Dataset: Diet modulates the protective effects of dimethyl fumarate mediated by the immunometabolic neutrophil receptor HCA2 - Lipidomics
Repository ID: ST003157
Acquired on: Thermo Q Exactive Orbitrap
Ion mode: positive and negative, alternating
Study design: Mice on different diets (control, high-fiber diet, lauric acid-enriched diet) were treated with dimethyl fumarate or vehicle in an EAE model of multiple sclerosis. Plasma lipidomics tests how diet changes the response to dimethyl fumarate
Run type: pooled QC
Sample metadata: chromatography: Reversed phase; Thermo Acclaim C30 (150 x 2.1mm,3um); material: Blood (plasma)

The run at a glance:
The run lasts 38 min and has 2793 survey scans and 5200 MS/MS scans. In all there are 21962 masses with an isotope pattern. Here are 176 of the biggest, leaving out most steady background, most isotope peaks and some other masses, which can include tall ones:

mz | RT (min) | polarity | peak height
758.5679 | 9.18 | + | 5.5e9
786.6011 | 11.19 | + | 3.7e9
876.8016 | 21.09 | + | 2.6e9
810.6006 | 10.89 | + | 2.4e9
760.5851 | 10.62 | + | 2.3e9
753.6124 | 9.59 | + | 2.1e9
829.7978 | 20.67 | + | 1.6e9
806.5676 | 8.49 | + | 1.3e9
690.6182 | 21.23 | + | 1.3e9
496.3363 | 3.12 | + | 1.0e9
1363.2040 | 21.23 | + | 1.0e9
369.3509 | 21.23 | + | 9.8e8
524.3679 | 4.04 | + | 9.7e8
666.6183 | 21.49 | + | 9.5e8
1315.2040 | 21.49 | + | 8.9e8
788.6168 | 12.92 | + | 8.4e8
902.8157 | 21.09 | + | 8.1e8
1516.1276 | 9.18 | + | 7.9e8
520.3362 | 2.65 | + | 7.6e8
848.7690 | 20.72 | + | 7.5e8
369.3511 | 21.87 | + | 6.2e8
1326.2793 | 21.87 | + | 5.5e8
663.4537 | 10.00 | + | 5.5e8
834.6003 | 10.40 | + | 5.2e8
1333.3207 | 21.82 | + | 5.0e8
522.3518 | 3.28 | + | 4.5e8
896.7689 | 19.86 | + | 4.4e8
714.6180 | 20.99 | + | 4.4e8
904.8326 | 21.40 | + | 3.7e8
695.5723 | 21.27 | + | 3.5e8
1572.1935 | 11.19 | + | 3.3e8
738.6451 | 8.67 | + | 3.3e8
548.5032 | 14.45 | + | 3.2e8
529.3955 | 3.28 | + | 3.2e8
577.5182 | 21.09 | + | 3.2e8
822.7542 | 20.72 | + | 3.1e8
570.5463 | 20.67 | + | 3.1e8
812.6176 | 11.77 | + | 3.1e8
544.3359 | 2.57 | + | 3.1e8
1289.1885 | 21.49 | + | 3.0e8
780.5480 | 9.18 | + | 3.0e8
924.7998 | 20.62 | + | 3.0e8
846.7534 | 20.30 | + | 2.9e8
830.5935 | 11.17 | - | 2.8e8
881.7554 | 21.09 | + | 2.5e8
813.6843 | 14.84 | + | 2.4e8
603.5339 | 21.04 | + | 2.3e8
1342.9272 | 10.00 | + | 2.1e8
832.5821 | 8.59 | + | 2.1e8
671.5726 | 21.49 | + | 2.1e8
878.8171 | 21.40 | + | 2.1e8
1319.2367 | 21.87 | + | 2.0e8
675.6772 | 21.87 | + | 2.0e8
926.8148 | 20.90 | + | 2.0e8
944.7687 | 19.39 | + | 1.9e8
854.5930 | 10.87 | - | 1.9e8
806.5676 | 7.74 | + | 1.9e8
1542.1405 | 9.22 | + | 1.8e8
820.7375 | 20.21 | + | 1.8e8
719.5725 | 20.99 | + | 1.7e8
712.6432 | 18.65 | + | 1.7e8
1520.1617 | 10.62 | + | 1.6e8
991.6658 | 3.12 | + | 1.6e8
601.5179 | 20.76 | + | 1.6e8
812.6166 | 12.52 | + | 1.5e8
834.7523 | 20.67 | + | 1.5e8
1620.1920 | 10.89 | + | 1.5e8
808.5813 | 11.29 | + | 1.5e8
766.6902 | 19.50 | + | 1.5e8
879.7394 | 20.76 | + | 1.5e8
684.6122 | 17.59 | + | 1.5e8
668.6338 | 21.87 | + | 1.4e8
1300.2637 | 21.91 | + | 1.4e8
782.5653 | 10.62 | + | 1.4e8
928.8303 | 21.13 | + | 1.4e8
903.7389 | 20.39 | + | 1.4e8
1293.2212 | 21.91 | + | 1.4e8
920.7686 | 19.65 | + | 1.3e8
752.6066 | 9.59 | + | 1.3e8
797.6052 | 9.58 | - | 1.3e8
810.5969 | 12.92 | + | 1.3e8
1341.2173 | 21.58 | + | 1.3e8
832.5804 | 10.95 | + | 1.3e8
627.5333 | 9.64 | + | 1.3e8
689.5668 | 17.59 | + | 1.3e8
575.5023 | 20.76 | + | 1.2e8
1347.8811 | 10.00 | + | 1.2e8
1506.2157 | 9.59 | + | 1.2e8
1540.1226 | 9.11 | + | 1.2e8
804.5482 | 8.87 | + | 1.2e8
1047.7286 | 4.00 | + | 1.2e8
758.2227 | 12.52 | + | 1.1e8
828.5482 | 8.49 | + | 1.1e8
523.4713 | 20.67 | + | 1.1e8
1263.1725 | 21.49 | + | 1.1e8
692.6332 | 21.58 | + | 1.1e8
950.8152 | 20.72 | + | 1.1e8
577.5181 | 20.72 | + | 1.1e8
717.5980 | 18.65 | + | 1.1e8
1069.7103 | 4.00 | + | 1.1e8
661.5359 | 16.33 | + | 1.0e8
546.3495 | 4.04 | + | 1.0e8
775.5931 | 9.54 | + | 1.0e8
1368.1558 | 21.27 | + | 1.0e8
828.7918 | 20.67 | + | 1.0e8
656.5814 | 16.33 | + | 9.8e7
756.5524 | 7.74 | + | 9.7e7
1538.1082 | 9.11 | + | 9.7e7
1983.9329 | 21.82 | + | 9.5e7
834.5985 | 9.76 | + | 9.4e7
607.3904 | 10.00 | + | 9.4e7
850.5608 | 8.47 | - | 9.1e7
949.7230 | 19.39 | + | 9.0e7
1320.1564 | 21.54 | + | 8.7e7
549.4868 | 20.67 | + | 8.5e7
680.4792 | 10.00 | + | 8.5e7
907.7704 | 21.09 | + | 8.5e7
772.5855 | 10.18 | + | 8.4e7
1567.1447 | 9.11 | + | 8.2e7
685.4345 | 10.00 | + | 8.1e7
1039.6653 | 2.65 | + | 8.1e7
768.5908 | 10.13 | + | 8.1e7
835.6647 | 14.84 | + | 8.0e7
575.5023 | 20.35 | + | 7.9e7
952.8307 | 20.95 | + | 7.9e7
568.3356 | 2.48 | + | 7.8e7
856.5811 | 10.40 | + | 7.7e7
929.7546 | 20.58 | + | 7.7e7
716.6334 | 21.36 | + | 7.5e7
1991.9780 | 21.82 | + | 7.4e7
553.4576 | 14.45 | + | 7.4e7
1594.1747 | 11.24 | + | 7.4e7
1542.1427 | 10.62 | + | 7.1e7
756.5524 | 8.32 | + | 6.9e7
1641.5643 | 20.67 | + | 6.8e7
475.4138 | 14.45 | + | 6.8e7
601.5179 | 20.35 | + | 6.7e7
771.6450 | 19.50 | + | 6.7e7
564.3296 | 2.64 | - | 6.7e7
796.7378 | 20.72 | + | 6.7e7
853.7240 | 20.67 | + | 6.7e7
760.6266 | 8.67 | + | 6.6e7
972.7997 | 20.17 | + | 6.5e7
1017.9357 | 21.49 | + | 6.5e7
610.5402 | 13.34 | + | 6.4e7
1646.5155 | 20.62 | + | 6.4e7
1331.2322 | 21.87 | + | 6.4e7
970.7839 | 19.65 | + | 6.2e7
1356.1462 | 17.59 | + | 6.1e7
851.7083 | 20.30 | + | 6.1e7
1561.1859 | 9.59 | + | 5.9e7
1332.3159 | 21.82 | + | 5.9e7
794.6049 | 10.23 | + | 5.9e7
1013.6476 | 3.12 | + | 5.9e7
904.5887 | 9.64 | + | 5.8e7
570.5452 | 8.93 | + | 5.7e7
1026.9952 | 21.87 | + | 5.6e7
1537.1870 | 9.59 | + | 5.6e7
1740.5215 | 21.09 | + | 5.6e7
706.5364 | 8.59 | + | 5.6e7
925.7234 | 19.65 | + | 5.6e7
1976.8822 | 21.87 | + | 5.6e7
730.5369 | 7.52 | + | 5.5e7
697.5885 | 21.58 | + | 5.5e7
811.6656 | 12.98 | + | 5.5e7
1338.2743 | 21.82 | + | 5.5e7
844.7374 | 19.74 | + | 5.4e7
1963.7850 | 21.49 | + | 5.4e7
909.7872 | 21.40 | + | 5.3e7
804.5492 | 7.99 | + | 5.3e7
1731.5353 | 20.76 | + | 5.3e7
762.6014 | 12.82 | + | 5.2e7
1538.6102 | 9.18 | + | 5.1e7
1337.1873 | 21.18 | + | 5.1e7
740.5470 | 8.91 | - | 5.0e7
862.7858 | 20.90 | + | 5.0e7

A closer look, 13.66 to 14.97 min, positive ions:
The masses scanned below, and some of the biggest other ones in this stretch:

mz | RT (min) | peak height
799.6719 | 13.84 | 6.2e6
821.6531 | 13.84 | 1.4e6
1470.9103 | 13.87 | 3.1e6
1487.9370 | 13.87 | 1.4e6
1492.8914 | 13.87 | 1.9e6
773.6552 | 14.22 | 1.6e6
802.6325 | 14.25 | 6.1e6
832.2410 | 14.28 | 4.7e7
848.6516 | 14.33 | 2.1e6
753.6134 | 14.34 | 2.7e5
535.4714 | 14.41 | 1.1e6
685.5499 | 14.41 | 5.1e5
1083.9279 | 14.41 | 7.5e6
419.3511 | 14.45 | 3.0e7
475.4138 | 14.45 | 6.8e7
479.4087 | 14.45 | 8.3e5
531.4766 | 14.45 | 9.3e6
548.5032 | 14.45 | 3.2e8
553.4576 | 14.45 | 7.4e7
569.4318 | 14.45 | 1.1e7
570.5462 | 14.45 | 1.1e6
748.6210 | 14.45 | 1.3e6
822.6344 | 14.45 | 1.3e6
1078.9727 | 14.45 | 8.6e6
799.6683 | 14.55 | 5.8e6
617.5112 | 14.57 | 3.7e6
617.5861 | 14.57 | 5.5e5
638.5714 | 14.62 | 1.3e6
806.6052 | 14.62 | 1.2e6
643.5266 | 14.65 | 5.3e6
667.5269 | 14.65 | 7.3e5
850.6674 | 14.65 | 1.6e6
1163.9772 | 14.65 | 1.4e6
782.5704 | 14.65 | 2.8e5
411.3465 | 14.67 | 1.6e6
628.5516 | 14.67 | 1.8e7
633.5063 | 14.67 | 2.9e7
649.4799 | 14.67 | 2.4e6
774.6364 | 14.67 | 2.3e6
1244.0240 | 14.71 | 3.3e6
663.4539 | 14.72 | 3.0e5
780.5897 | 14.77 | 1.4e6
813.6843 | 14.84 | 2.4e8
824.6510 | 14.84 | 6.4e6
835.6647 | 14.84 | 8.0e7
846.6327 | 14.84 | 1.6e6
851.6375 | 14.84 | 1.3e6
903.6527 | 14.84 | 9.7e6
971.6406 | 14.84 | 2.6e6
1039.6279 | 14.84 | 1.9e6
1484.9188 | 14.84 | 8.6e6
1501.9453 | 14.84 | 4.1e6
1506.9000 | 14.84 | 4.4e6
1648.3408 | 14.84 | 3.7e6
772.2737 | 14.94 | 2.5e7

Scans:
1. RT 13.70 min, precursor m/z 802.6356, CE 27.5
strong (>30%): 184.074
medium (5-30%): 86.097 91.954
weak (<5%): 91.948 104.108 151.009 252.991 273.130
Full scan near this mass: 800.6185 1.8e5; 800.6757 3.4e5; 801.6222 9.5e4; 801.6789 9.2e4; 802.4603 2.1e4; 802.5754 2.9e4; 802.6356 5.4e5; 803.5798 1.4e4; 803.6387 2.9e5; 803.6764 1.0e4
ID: [M+H]+ of PC 37:1, C45H88NO8P (rule-based lipid annotation). Sum composition; the individual chains are not resolved.
Peak assignments:
m/z 184.074 C5H15NO4P+
m/z 86.097 C5H12N+

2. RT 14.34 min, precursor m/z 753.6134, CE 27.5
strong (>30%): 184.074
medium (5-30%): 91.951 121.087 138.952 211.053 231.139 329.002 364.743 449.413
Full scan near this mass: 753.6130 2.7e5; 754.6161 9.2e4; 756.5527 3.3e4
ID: Formula candidates: C45H86O6P+ 0.40.

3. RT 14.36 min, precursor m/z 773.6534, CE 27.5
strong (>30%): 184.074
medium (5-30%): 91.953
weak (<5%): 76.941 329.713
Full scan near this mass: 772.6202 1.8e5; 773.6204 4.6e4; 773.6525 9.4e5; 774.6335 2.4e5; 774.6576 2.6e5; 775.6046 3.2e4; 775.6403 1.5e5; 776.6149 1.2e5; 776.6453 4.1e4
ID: C44H90N2O6P+; most likely C44H89N2O6P as [M+H]+. No structure assigned. Class: Sphingolipids.
Peak assignments:
m/z 184.074 C5H15NO4P+

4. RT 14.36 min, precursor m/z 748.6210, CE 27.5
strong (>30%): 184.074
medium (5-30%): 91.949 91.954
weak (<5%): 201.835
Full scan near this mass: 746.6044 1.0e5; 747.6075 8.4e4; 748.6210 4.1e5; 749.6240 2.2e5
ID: Likely the lipid PC O-34:0 (C42H86NO7P, [M+H]+).
Peak assignments:
m/z 184.074 C5H15NO4P+

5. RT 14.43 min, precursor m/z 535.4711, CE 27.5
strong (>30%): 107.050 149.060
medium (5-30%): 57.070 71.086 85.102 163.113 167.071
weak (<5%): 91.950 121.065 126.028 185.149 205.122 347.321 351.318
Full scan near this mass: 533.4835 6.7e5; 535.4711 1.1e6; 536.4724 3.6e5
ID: Formula only (level 4): ion C34H63O4+; adduct uncertain.
Peak assignments:
m/z 205.122 C13H17O2+
m/z 167.071 C9H11O3+
m/z 163.113 C11H15O+
m/z 149.060 C9H9O2+
m/z 107.050 C7H7O+
m/z 85.102 C6H13+
m/z 71.086 C5H11+
m/z 57.070 C4H9+

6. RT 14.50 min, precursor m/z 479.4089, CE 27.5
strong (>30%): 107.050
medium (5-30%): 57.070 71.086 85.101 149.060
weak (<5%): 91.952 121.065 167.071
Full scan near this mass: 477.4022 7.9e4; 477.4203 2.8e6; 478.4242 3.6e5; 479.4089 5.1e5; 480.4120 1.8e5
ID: Formula only (level 4): ion C30H55O4+; adduct uncertain.
Peak assignments:
m/z 149.060 C9H9O2+
m/z 107.050 C7H7O+
m/z 85.101 C6H13+
m/z 71.086 C5H11+
m/z 57.070 C4H9+

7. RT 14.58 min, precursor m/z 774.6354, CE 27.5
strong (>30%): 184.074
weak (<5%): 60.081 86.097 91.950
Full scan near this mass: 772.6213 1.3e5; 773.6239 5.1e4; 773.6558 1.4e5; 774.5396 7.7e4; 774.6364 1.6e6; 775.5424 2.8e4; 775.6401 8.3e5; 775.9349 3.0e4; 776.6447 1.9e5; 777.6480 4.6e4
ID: Lipid PC O-36:1 (C44H88NO7P, [M+H]+); chains and positions are not fixed. This scan alone may not settle the call.
Peak assignments:
m/z 184.074 C5H15NO4P+

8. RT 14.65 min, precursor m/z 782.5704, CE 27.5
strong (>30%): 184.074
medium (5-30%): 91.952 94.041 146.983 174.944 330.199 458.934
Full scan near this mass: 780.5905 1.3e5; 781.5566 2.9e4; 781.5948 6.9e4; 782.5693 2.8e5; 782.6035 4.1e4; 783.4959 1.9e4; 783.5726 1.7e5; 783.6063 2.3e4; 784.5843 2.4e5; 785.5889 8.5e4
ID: C44H81NO8P+; most likely C44H80NO8P as [M+H]+. No structure assigned. Class: Glycerophospholipids.
Peak assignments:
m/z 184.074 C5H15NO4P+
m/z 174.944 C4O6P+

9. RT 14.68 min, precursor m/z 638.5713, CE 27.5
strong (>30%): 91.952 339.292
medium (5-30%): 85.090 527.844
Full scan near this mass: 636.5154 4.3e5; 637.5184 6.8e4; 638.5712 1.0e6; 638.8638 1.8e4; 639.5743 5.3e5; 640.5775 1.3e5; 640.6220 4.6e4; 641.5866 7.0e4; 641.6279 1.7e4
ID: Best ion formula, uncertain: C39H76NO5+. Much of the strong signal is not assigned to this ion.

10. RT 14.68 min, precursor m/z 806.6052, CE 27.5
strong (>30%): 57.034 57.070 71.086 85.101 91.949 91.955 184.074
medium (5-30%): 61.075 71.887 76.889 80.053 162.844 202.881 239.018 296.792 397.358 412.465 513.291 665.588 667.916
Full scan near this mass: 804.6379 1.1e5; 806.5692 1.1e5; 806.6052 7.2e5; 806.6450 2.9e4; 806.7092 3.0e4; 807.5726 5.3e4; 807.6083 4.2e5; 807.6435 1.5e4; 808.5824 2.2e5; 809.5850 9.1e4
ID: Best ion formula, uncertain: C47H85NO7P+. Class: Glycerophospholipids. This scan alone may not settle the call.
Peak assignments:
m/z 665.588 C45H77O3+ loss of C2H8NO4P
m/z 184.074 C5H15NO4P+
m/z 85.101 C6H13+
m/z 71.086 C5H11+
m/z 57.070 C4H9+
m/z 57.034 C3H5O+

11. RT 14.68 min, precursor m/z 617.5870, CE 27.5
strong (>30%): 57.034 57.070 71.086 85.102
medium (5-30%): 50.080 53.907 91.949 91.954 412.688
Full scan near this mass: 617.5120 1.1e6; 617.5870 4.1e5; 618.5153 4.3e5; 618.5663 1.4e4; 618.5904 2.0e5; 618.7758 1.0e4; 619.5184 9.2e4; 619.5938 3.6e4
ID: Formula candidates: C41H77O3+ 0.64. Top candidate: [M+H]+ of C41H76O3. If C41H77O3+: assigned product ions: 85.102 C6H13+, 71.086 C5H11+, 57.070 C4H9+, 57.034 C3H5O+. The spectrum may be mixed.

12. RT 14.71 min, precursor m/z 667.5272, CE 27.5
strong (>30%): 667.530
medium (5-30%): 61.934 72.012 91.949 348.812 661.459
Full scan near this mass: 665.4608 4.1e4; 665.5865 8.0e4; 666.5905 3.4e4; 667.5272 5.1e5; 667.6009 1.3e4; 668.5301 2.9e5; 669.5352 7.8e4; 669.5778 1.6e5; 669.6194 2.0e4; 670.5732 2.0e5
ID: Likely inorganic or metal-containing ion.

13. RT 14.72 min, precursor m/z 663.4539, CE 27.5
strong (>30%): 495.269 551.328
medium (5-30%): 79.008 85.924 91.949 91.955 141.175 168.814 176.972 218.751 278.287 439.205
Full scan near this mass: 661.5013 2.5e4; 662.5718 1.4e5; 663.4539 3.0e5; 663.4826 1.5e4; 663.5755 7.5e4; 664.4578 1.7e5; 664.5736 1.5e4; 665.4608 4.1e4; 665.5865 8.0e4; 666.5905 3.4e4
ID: Likely Tris(2,4-di-tert-butylphenyl)phosphate, CC(C)(C)c1ccc(OP(=O)(Oc2ccc(C(C)(C)C)cc2C(C)(C)C)Oc2ccc(C(C)(C)C)cc2C(C)(C)C)c(C(C)(C)C)c1 (C42H63O4P, [M+H]+). This scan alone may not settle the call.
Possible structures for C42H63O4P [M+H]+ (probability):
Tris(2,4-di-tert-butylphenyl)phosphate, CC(C)(C)c1ccc(OP(=O)(Oc2ccc(C(C)(C)C)cc2C(C)(C)C)Oc2ccc(C(C)(C)C)cc2C(C)(C)C)c(C(C)(C)C)c1: 0.74
tris(3,5-ditert-butylphenyl) phosphate, CC(C)(C)c1cc(OP(=O)(Oc2cc(C(C)(C)C)cc(C(C)(C)C)c2)Oc2cc(C(C)(C)C)cc(C(C)(C)C)c2)cc(C(C)(C)C)c1: 0.04
other: 0.22
Peak assignments:
m/z 551.328 C34H48O4P+ loss of C8H16
m/z 495.269 C30H40O4P+ loss of C12H24
m/z 439.205 C26H32O4P+

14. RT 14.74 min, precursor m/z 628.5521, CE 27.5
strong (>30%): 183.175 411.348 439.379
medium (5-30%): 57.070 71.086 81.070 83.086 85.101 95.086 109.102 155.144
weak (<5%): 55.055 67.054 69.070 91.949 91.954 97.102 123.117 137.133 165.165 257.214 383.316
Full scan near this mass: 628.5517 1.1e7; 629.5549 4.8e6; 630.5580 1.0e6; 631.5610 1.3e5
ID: [M+NH4]+ of TG 34:0, C37H70O6 (rule-based lipid annotation). Only the total of carbons and double bonds is known.
Peak assignments:
m/z 439.379 C27H51O4+ loss of C10H23NO2
m/z 411.348 C25H47O4+
m/z 183.175 C12H23O+
m/z 155.144 C10H19O+
m/z 123.117 C9H15+
m/z 109.102 C8H13+
m/z 95.086 C7H11+
m/z 85.101 C6H13+
m/z 83.086 C6H11+
m/z 81.070 C6H9+
m/z 71.086 C5H11+
m/z 67.054 C5H7+
m/z 57.070 C4H9+

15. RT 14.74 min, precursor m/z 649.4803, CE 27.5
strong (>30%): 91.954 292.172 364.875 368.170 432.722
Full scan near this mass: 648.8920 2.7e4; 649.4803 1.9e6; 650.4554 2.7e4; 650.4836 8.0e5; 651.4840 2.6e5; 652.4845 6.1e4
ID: Comes out with scan 14, and the two masses fit one molecule, C37H70O6, as [M+NH4]+ there and [M+K]+ here. That would make the ion C37H70KO6+.

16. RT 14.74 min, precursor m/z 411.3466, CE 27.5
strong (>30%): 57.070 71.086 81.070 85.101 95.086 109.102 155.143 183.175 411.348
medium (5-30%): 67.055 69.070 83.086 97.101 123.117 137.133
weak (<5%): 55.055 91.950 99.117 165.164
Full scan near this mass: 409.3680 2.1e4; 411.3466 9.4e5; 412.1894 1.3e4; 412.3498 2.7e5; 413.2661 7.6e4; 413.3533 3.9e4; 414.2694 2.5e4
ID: Elutes with scan 14, which has this ion among its fragments, so it may be a piece formed before the scan. Without that clue: Ion formula C25H47O4+; adduct and structure open. Class: Glycerolipids.
Peak assignments:
m/z 411.348 C25H47O4+ precursor
m/z 183.175 C12H23O+
m/z 155.143 C10H19O+
m/z 137.133 C10H17+
m/z 123.117 C9H15+
m/z 109.102 C8H13+
m/z 97.101 C7H13+
m/z 95.086 C7H11+
m/z 85.101 C6H13+
m/z 83.086 C6H11+
m/z 81.070 C6H9+
m/z 71.086 C5H11+
m/z 69.070 C5H9+
m/z 67.055 C5H7+
m/z 57.070 C4H9+
m/z 55.055 C4H7+

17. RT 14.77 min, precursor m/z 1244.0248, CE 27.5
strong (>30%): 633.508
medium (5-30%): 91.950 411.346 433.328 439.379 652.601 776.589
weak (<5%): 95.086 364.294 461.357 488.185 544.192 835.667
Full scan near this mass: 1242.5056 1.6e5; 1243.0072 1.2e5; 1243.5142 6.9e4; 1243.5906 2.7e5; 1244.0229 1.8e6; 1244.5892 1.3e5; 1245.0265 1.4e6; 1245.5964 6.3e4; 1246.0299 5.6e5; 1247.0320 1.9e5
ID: Comes out with scan 14, and the two masses fit one molecule, C37H70O6, as [M+NH4]+ there and [2M+Na]+ here. The ion is then C74H140NaO12+.

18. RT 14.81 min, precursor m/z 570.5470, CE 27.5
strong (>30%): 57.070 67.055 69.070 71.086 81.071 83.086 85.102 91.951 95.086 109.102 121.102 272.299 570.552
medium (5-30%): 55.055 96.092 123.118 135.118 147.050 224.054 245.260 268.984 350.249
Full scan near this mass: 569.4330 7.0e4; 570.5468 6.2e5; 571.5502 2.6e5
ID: No confident match or formula.

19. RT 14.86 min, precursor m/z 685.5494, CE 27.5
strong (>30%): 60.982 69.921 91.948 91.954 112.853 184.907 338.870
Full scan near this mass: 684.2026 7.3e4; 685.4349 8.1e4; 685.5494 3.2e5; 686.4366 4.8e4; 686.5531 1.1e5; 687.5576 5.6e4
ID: Likely inorganic or metal-containing ion.

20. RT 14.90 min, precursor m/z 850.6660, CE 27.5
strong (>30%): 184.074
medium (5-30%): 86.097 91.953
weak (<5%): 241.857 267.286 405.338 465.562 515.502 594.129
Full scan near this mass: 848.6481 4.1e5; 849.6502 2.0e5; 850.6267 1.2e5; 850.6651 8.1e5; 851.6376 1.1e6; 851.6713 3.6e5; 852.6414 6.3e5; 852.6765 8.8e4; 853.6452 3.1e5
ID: ether phosphatidylcholine; PC O-42:5; C50H92NO7P; [M+H]+. Only the total of carbons and double bonds is known.
Peak assignments:
m/z 184.074 C5H15NO4P+
m/z 86.097 C5H12N+

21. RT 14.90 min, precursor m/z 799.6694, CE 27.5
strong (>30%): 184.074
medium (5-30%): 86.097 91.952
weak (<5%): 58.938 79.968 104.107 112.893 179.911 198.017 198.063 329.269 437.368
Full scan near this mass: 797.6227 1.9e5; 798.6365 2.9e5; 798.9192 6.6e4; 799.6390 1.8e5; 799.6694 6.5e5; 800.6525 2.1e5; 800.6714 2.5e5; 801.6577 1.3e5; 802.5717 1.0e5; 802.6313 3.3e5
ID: SM 41:2;O2, C46H91N2O6P, [M+H]+; sphingomyelin by its class-specific fragments. Sum composition; the individual chains are not resolved.
Peak assignments:
m/z 184.074 C5H15NO4P+
m/z 86.097 C5H12N+

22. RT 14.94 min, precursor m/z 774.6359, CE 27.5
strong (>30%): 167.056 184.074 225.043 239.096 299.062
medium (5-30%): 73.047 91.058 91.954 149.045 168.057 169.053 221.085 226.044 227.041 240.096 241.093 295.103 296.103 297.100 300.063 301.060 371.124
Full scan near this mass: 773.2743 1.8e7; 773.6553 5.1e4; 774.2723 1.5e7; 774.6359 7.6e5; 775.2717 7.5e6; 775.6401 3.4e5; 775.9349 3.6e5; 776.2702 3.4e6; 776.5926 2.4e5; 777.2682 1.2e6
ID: Ion formula C44H89NO7P+; adduct and structure open. This scan alone may not settle the call. The spectrum may be mixed.

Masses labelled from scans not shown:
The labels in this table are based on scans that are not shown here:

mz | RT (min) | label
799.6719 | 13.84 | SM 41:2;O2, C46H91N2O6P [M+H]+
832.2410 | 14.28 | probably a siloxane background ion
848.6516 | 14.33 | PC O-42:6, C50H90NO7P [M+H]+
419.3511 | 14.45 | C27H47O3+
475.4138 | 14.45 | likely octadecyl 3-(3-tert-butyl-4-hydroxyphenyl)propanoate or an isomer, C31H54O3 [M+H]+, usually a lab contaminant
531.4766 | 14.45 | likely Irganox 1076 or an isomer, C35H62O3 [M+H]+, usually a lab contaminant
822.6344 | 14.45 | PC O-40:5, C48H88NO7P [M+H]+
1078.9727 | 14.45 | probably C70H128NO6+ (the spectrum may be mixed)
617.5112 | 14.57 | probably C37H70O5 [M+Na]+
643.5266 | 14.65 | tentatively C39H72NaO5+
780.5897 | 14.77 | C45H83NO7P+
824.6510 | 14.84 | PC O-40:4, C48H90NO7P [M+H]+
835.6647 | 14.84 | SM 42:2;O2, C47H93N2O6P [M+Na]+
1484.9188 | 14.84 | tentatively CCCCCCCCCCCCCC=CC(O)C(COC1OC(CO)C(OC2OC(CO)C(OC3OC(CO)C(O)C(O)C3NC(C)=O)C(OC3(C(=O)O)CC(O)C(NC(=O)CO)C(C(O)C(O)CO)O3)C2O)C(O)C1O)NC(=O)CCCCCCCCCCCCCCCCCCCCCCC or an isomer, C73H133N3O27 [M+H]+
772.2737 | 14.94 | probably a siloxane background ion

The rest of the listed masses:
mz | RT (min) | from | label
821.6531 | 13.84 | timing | probably [M+Na]+ of the molecule that gives 799.6719 (SM 41:2;O2)
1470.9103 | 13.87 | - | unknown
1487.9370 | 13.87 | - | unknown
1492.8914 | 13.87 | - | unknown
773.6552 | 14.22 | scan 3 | probably C44H89N2O6P [M+H]+
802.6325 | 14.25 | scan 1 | PC 37:1, C45H88NO8P [M+H]+
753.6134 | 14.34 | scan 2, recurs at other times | unknown (perhaps background, or a peak's tail)
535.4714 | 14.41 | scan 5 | C34H63O4+
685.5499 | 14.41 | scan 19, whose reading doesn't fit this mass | unknown
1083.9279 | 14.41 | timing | probably [2M+Na]+ of the molecule that gives 531.4766 (likely Irganox 1076 or an isomer), usually a lab contaminant
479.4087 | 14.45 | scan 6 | C30H55O4+
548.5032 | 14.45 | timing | probably [M+NH4]+ of the molecule that gives 531.4766 (likely Irganox 1076 or an isomer), usually a lab contaminant
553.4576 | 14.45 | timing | probably [M+Na]+ of the molecule that gives 531.4766 (likely Irganox 1076 or an isomer), usually a lab contaminant
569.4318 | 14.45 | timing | probably [M+K]+ of the molecule that gives 531.4766 (likely Irganox 1076 or an isomer), usually a lab contaminant
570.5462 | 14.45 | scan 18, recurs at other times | unknown (perhaps background, or a peak's tail)
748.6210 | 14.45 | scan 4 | likely PC O-34:0, C42H86NO7P [M+H]+
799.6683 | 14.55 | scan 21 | SM 41:2;O2, C46H91N2O6P [M+H]+
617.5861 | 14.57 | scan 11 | unknown
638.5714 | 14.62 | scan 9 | tentatively C39H76NO5+ (the spectrum may be mixed)
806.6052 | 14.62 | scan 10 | tentatively C47H85NO7P+
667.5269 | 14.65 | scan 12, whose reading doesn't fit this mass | unknown
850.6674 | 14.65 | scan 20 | PC O-42:5, C50H92NO7P [M+H]+
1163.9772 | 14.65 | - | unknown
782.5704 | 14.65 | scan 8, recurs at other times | probably C44H80NO8P [M+H]+ (perhaps background, or a peak's tail)
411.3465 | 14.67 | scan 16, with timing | C25H47O4+, probably an in-source fragment of the molecule that gives 628.5516 (TG 34:0)
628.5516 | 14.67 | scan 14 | TG 34:0, C37H70O6 [M+NH4]+
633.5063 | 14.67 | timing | probably [M+Na]+ of the molecule that gives 628.5516 (TG 34:0)
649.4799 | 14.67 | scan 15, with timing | probably [M+K]+ of the molecule that gives 628.5516 (TG 34:0)
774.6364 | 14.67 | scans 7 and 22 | likely PC O-36:1, C44H88NO7P [M+H]+
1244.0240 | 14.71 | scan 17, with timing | probably [2M+Na]+ of the molecule that gives 628.5516 (TG 34:0)
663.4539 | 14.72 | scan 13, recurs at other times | likely Tris(2,4-di-tert-butylphenyl)phosphate, C42H63O4P [M+H]+, usually a lab contaminant (perhaps background, or a peak's tail)
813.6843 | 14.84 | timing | probably [M+H]+ of the molecule that gives 835.6647 (SM 42:2;O2)
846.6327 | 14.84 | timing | probably [M+Na]+ of the molecule that gives 824.6510 (PC O-40:4)
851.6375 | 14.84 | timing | probably [M+K]+ of the molecule that gives 835.6647 (SM 42:2;O2)
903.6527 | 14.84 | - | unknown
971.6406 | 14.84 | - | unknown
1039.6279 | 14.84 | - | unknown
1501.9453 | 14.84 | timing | probably [M+NH4]+ of the molecule that gives 1484.9188 (C73H133N3O27)
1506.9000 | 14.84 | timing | probably [M+Na]+ of the molecule that gives 1484.9188 (C73H133N3O27)
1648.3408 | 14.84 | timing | probably [2M+Na]+ of the molecule that gives 835.6647 (SM 42:2;O2)

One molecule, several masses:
- At 13.84 min, 2 masses probably come from one molecule, SM 41:2;O2 (C46H91N2O6P): 799.6719 [M+H]+ and 821.6531 [M+Na]+.
- At 14.45 min, 5 masses probably come from one molecule, likely Irganox 1076 or an isomer (C35H62O3), usually a lab contaminant: 531.4766 [M+H]+, 553.4576 [M+Na]+, 548.5032 [M+NH4]+, 569.4318 [M+K]+ and 1083.9279 [2M+Na]+.
- At 14.67 min, 5 masses probably come from one molecule, TG 34:0 (C37H70O6): 628.5516 [M+NH4]+, 633.5063 [M+Na]+, 649.4799 [M+K]+, 1244.0240 [2M+Na]+ and 411.3465 fragment.
- At 14.84 min, 4 masses probably come from one molecule, SM 42:2;O2 (C47H93N2O6P): 835.6647 [M+Na]+, 813.6843 [M+H]+, 851.6375 [M+K]+ and 1648.3408 [2M+Na]+.
- At 14.84 min, 2 masses probably come from one molecule, PC O-40:4 (C48H90NO7P): 824.6510 [M+H]+ and 846.6327 [M+Na]+.
- At 14.84 min, 3 masses probably come from one molecule, tentatively CCCCCCCCCCCCCC=CC(O)C(COC1OC(CO)C(OC2OC(CO)C(OC3OC(CO)C(O)C(O)C3NC(C)=O)C(OC3(C(=O)O)CC(O)C(NC(=O)CO)C(C(O)C(O)CO)O3)C2O)C(O)C1O)NC(=O)CCCCCCCCCCCCCCCCCCCCCCC or an isomer (C73H133N3O27): 1484.9188 [M+H]+, 1506.9000 [M+Na]+ and 1501.9453 [M+NH4]+.